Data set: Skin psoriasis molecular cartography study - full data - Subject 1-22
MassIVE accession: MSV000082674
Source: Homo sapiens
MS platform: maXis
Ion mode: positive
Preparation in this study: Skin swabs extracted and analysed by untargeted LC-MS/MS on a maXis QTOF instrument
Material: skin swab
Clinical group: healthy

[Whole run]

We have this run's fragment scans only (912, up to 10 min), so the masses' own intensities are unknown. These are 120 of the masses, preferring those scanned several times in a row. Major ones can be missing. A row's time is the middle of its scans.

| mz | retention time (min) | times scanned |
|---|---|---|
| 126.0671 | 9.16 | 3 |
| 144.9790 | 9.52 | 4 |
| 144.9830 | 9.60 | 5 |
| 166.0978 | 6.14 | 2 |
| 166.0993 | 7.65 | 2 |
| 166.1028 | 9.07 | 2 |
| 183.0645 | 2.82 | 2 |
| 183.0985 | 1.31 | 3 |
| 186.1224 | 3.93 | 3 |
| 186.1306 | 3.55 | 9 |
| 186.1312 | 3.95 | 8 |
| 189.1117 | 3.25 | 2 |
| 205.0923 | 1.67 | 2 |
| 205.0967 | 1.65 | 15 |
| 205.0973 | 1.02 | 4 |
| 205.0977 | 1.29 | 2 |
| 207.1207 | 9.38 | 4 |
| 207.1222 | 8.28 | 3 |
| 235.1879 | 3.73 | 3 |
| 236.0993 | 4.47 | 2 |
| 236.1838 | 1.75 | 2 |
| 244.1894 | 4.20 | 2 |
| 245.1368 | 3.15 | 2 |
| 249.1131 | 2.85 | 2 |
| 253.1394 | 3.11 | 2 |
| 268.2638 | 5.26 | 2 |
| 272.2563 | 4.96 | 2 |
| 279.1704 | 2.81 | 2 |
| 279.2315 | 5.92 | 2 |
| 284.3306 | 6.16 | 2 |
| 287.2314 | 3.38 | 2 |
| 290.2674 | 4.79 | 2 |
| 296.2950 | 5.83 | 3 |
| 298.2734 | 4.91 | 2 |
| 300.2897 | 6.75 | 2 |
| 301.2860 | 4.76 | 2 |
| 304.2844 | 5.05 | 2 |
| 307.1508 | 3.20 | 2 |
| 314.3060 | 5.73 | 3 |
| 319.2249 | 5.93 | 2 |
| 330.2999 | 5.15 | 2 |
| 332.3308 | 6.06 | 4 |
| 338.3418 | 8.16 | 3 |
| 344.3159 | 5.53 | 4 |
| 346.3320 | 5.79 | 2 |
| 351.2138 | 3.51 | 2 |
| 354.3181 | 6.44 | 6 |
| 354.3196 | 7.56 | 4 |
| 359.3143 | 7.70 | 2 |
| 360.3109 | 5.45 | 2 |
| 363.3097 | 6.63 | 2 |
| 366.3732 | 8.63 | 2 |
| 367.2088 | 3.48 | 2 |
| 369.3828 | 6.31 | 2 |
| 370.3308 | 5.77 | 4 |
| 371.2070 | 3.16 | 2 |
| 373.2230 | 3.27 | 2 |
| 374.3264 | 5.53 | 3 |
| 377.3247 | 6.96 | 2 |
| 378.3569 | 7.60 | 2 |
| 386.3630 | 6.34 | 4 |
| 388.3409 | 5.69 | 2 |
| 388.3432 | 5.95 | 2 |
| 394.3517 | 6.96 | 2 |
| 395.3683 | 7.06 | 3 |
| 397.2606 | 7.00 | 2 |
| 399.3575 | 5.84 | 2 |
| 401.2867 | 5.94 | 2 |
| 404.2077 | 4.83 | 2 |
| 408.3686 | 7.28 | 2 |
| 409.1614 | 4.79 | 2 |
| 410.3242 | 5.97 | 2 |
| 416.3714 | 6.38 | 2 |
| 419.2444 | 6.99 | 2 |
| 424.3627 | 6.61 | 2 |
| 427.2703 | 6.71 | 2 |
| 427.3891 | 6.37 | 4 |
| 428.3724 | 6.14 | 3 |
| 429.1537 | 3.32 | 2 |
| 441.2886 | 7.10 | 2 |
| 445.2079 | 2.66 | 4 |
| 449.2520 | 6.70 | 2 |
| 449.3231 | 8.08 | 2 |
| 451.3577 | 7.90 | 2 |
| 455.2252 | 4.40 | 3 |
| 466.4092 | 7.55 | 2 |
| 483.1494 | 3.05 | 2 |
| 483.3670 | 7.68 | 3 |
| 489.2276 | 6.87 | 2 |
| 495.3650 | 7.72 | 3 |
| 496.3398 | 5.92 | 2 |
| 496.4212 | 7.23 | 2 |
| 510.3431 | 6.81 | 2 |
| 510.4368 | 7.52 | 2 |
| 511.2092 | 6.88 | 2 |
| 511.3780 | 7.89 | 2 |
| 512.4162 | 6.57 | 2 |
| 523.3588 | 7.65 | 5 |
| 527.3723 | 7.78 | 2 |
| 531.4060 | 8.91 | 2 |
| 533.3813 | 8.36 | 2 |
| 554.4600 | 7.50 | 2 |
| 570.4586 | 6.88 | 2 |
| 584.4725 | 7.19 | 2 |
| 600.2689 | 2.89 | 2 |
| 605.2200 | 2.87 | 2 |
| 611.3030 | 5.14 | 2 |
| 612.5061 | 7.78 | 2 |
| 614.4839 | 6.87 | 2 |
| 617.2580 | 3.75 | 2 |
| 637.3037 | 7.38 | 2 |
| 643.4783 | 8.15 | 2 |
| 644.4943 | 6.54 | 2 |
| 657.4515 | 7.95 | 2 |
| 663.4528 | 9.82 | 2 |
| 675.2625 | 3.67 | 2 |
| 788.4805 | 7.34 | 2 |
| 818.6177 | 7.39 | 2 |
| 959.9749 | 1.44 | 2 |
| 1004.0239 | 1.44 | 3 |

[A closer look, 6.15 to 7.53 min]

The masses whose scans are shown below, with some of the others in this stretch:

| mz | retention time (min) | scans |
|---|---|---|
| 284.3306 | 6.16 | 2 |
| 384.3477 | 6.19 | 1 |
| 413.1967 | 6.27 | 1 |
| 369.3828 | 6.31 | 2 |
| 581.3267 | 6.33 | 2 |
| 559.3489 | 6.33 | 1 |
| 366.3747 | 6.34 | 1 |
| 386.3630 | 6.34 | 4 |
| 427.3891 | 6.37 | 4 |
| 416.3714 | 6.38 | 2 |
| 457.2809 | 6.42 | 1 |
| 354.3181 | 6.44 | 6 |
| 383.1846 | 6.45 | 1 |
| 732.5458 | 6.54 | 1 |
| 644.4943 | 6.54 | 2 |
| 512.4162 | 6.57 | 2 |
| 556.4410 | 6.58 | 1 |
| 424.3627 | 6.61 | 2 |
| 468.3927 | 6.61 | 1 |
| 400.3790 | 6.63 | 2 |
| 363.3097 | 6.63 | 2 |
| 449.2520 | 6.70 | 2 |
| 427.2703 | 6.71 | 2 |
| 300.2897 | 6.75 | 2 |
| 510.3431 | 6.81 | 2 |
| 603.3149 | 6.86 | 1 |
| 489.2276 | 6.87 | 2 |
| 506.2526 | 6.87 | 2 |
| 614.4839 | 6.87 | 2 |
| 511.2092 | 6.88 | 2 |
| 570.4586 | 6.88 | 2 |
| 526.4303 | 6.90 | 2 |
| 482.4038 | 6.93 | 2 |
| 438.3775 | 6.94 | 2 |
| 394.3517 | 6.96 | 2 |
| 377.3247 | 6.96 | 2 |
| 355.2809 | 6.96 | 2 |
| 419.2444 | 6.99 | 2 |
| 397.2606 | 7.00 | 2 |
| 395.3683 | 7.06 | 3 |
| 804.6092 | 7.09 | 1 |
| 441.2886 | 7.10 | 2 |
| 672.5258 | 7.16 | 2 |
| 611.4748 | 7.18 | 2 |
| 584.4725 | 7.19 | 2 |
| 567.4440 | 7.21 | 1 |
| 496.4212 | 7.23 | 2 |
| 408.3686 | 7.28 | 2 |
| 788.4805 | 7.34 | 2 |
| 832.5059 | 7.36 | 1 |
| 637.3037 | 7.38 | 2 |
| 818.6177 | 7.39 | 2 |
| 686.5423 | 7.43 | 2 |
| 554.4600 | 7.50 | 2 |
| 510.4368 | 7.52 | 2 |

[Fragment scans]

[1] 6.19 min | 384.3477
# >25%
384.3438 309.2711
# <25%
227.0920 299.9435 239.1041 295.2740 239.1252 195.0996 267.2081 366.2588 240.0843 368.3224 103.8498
Ion formula probably C23H46NO3+. This scan alone may not settle the call. Some main peaks are unassigned, so the spectrum may be mixed.

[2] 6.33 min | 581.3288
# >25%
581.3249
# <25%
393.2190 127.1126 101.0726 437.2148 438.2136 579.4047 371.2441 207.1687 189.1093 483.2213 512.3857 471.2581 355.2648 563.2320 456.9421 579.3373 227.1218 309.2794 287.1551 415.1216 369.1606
Ion formula probably C29H50NaO10+. Another ion of the same compound would help confirm this.

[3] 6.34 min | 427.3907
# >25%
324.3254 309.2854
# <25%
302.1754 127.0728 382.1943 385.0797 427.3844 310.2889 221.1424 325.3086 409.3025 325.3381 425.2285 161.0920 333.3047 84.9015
Composition C25H51N2O3+; not identified further. This scan alone may not settle the call.

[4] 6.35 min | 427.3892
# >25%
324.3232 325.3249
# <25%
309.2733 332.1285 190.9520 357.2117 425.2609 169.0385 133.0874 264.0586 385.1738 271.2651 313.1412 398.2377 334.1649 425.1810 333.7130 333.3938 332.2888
Ion formula probably C25H51N2O3+. Some main peaks are unassigned, so the spectrum may be mixed.

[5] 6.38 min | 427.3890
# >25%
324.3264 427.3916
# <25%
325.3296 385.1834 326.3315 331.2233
Tentatively carboxymethyl-dimethyl-[3-(octadecanoylamino)propyl]azanium, CCCCCCCCCCCCCCCCCC(=O)NCCC[N+](C)(C)CC(=O)[O-] or a related isomer (C25H50N2O3, [M+H]+). This scan alone may not settle the call. (p = 0.55).
Peaks: 324.3264 = C21H42NO+; 427.3916 = C25H51N2O3+ precursor

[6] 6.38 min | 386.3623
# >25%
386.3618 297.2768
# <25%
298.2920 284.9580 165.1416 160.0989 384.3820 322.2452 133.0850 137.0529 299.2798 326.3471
Ion formula probably C23H48NO3+. (p = 0.56).
Peaks: 297.2768 = C19H37O2+ loss of C4H11NO; 386.3618 = C23H48NO3+ precursor

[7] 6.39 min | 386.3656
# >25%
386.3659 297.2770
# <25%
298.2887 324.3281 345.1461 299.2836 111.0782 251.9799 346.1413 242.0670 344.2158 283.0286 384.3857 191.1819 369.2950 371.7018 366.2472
Ion formula probably C23H48NO3+. This scan alone may not settle the call. (p = 0.77).
Peaks: 297.2770 = C19H37O2+ loss of C4H11NO; 324.3281 = C21H42NO+ loss of C2H6O2; 386.3659 = C23H48NO3+ precursor

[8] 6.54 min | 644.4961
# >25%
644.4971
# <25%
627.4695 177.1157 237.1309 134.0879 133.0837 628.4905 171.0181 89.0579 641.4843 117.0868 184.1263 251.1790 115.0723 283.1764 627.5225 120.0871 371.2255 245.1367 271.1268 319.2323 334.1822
Ion formula probably C32H70NO11+.

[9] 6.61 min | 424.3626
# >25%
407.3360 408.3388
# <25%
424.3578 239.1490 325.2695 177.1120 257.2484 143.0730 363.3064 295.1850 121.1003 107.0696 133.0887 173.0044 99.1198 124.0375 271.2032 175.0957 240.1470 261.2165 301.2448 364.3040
Likely Laureth-5, CCCCCCCCCCCCOCCOCCOCCOCCOCCO or a close isomer (C22H46O6, [M+NH4]+). (p = 0.84).
Peaks: 107.0696 = C4H11O3+; 121.1003 = C9H13+; 175.0957 = C8H15O4+; 239.1490 = C10H23O6+; 407.3360 = C22H47O6+ loss of NH3; 424.3578 = C22H50NO6+ precursor

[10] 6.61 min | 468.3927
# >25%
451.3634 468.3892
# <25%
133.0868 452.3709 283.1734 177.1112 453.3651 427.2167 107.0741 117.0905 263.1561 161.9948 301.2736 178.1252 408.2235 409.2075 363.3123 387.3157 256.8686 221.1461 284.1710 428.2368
Tentatively Hexaethylene glycol monododecyl ether, CCCCCCCCCCCCOCCOCCOCCOCCOCCOCCO or a related isomer (C24H50O7, [M+NH4]+). (p = 0.65).
Peaks: 117.0905 = C6H13O2+; 283.1734 = C12H27O7+; 451.3634 = C24H51O7+ loss of NH3; 468.3892 = C24H54NO7+ precursor

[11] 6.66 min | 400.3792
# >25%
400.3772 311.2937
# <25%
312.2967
Tentatively 2-hydroxyethyl-dimethyl-(2-octadecanoyloxyethyl)azanium, CCCCCCCCCCCCCCCCCC(=O)OCC[N+](C)(C)CCO or a related isomer (C24H50NO3, [M]+). (p = 0.59).
Peaks: 311.2937 = C20H39O2+ loss of C4H11NO; 400.3772 = C24H50NO3+ precursor

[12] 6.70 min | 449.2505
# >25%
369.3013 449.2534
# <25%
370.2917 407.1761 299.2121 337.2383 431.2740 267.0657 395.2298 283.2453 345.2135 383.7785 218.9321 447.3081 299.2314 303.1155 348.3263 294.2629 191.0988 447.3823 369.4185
Ion formula probably C20H42NaO7S+. This scan alone may not settle the call. Some main peaks are unassigned, so the spectrum may be mixed.

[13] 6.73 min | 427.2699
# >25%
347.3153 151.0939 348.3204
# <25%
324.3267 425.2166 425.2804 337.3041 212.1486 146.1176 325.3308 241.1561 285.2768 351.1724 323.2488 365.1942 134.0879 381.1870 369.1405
Ion formula probably C20H43O7S+. This scan alone may not settle the call. Some main peaks are unassigned, so the spectrum may be mixed.

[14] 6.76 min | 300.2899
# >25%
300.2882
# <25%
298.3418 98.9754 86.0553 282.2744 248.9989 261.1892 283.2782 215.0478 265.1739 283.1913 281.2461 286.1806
Ion formula probably C18H38NO2+.

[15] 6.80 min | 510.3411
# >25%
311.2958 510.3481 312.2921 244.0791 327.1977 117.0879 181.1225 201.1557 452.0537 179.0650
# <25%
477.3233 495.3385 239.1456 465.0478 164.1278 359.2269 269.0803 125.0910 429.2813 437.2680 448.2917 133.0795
Fragments with one fitting formula: 164.1278 C7H18NO3+. No formula scored well. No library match.

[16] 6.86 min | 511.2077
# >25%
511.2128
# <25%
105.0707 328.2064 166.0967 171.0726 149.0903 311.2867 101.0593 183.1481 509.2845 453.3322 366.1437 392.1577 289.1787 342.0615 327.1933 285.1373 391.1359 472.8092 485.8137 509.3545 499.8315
Composition C30H32NaO6+; not identified further. Another ion of the same compound would help confirm this.

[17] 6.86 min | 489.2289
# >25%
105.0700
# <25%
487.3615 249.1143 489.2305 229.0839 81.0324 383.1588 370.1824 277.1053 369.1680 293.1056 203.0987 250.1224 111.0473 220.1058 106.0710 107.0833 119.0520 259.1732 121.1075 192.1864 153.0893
Ion formula probably C30H33O6+. Another ion of the same compound would help confirm this. (p = 0.69).
Peaks: 81.0324 = C5H5O+; 105.0700 = C8H9+; 229.0839 = C14H13O3+; 277.1053 = C15H17O5+; 369.1680 = C22H25O5+; 489.2305 = C30H33O6+ precursor

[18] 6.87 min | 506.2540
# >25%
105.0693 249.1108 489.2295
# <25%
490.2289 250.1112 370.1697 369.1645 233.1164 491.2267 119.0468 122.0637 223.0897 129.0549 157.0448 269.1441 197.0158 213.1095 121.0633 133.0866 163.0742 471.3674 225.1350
Ion C30H36NO6+, likely [M+NH4]+ of C30H32O6; structure open. (p = 0.88).
Possible structures for C30H32O6 [M+NH4]+ (probability): 21% Cc1ccc(C2OCC(C3OC(c4ccc(C)cc4)OC4COC(c5ccc(C)cc5)OC43)O2)cc1; 79% not listed
Peaks: 105.0693 = C8H9+; 129.0549 = C6H9O3+; 163.0742 = C10H11O2+; 233.1164 = C14H17O3+; 249.1108 = C14H17O4+; 370.1697 = C29H22+•; 489.2295 = C30H33O6+ loss of NH3

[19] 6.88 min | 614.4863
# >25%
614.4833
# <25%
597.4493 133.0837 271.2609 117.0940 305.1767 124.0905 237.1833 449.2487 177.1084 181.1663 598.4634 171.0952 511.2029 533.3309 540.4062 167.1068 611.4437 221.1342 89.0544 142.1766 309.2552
Ion formula probably C31H68NO10+. This scan alone may not settle the call.

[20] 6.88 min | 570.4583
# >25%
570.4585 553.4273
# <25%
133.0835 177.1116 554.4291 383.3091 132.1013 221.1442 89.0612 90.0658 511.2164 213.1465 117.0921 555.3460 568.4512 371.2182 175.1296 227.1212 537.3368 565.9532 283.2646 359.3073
Ion formula probably C29H64NO9+. Another ion of the same compound would help confirm this.

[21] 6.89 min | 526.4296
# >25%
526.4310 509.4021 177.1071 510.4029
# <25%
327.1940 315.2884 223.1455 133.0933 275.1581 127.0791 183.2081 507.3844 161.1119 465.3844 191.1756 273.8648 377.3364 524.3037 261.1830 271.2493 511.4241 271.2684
Ion formula probably C27H60NO8+. This scan alone may not settle the call.

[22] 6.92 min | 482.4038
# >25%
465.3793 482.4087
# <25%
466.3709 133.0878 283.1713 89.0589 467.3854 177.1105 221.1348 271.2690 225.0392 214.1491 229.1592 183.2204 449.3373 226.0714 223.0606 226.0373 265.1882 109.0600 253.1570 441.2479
Ion formula probably C25H56NO7+. This scan alone may not settle the call. (p = 0.85).
Peaks: 229.1592 = C16H21O+; 465.3793 = C25H53O7+ loss of NH3; 466.3709 = C24H52NO7+ loss of CH4; 482.4087 = C25H56NO7+ precursor

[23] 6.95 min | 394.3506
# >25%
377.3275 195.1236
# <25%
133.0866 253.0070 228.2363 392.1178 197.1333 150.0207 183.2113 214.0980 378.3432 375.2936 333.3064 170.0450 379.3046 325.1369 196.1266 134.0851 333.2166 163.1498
Ion C21H48NO5+, likely [M+NH4]+ of C21H44O5; structure open. This scan alone may not settle the call. (p = 0.90).
Possible structures for C21H44O5 [M+NH4]+ (probability): 21% 2-[2-[2-(2-tridecoxyethoxy)ethoxy]ethoxy]ethanol, CCCCCCCCCCCCCOCCOCCOCCOCCO; 9% 2-[2-[2-[2-(11-methyldodecoxy)ethoxy]ethoxy]ethoxy]ethanol, CC(C)CCCCCCCCCCOCCOCCOCCOCCO; 3% CCCCCCCCCC(C)CCOCCOCCOCCOCCO (in silico); 67% not listed
Peaks: 183.2113 = C13H27+; 195.1236 = C8H19O5+; 377.3275 = C21H45O5+ loss of NH3

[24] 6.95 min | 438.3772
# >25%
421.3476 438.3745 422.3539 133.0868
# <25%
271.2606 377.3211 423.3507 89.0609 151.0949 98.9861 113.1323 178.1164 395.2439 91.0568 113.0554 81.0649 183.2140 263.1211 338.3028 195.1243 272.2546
Ion formula probably C23H52NO6+. This scan alone may not settle the call.

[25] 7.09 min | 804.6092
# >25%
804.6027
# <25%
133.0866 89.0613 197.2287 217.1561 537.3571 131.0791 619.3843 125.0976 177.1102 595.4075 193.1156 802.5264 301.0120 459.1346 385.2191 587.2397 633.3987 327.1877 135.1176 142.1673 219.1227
Fragments with one fitting formula: 135.1176 C10H15+. No formula scored well. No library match.

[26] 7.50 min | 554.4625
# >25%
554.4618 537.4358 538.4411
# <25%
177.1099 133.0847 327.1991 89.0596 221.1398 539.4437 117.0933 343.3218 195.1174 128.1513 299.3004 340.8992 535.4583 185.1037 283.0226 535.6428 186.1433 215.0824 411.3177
Composition C29H64NO8+; not identified further. Another ion of the same compound would help confirm this. (p = 0.92).
Peaks: 195.1174 = C15H15+; 327.1991 = C14H31O8+; 537.4358 = C29H61O8+ loss of NH3; 554.4618 = C29H64NO8+ precursor

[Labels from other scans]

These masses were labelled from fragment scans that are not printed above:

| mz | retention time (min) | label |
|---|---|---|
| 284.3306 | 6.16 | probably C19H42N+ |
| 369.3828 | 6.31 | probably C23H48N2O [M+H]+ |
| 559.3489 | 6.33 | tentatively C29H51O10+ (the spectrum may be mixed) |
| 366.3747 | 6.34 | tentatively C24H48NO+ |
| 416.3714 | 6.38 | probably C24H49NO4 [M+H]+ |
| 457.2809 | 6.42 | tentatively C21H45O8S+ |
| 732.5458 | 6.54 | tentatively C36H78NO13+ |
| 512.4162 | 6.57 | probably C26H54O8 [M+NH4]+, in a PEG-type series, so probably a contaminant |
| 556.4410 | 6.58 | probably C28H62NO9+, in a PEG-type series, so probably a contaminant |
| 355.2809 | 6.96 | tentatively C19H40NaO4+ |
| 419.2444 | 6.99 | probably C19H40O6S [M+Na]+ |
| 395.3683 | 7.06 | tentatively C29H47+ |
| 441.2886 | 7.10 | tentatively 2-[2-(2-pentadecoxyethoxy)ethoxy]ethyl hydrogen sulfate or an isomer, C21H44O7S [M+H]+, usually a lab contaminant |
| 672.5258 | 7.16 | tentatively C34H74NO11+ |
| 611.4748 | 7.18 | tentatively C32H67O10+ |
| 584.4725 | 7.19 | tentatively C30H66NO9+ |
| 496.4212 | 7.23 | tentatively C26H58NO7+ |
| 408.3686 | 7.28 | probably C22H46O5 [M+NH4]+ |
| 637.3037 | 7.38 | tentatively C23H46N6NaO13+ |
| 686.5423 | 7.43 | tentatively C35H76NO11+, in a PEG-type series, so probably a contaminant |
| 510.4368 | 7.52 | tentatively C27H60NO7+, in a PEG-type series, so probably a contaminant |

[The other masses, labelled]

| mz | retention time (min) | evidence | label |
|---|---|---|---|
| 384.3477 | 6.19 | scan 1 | tentatively C23H46NO3+ (the spectrum may be mixed) |
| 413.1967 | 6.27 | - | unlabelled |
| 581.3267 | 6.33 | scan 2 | tentatively C29H50NaO10+ |
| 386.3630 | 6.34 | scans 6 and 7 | tentatively C23H48NO3+ |
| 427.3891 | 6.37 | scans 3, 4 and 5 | tentatively carboxymethyl-dimethyl-[3-(octadecanoylamino)propyl]azanium or an isomer, C25H50N2O3 [M+H]+, usually a lab contaminant |
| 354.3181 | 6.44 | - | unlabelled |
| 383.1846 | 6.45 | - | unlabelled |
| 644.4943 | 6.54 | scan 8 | tentatively C32H70NO11+ |
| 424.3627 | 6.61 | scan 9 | likely Laureth-5 or an isomer, C22H46O6 [M+NH4]+, usually a lab contaminant |
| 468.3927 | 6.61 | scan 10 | tentatively Hexaethylene glycol monododecyl ether or an isomer, C24H50O7 [M+NH4]+, usually a lab contaminant |
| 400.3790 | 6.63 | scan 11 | tentatively 2-hydroxyethyl-dimethyl-(2-octadecanoyloxyethyl)azanium or an isomer, C24H50NO3 [M]+, usually a lab contaminant |
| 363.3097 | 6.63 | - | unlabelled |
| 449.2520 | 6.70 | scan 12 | tentatively C20H42NaO7S+ (the spectrum may be mixed) |
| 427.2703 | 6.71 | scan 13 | tentatively C20H43O7S+ (the spectrum may be mixed) |
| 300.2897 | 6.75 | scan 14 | tentatively C18H38NO2+ |
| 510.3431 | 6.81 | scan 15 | unlabelled |
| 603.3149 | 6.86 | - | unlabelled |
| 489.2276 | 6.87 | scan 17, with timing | probably [M+H]+ of the molecule that gives 506.2526 (C30H32O6) |
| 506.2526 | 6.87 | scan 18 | probably C30H32O6 [M+NH4]+ |
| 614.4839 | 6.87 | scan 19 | tentatively C31H68NO10+, in a PEG-type series, so probably a contaminant |
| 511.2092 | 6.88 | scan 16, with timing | probably [M+Na]+ of the molecule that gives 506.2526 (C30H32O6) |
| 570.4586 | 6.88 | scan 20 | tentatively C29H64NO9+, in a PEG-type series, so probably a contaminant |
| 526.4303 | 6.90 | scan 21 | tentatively C27H60NO8+, in a PEG-type series, so probably a contaminant |
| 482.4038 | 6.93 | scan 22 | tentatively C25H56NO7+, in a PEG-type series, so probably a contaminant |
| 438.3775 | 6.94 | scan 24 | tentatively C23H52NO6+, in a PEG-type series, so probably a contaminant |
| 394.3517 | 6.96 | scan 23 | probably C21H44O5 [M+NH4]+, in a PEG-type series, so probably a contaminant |
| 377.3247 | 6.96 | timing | probably [M+H]+ of the molecule that gives 394.3517 (C21H44O5), in a PEG-type series, so probably a contaminant |
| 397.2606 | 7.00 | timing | probably [M+H]+ of the molecule that gives 419.2444 (C19H40O6S) |
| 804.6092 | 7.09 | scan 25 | unlabelled |
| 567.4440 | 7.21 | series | probably an ethoxylated polymer, one of a series with steps of C2H4O |
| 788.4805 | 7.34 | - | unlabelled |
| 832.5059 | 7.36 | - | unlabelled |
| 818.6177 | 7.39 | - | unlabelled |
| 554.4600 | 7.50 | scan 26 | probably C29H64NO8+, in a PEG-type series, so probably a contaminant |

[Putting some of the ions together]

- At 6.87 min, 3 masses probably come from one molecule, C30H32O6: 506.2526 [M+NH4]+, 489.2276 [M+H]+ and 511.2092 [M+Na]+.
- At 6.96 min, 2 masses probably come from one molecule, C21H44O5, in a PEG-type series, so probably a contaminant: 394.3517 [M+NH4]+ and 377.3247 [M+H]+.
- At 6.99 min, 2 masses probably come from one molecule, C19H40O6S: 419.2444 [M+Na]+ and 397.2606 [M+H]+.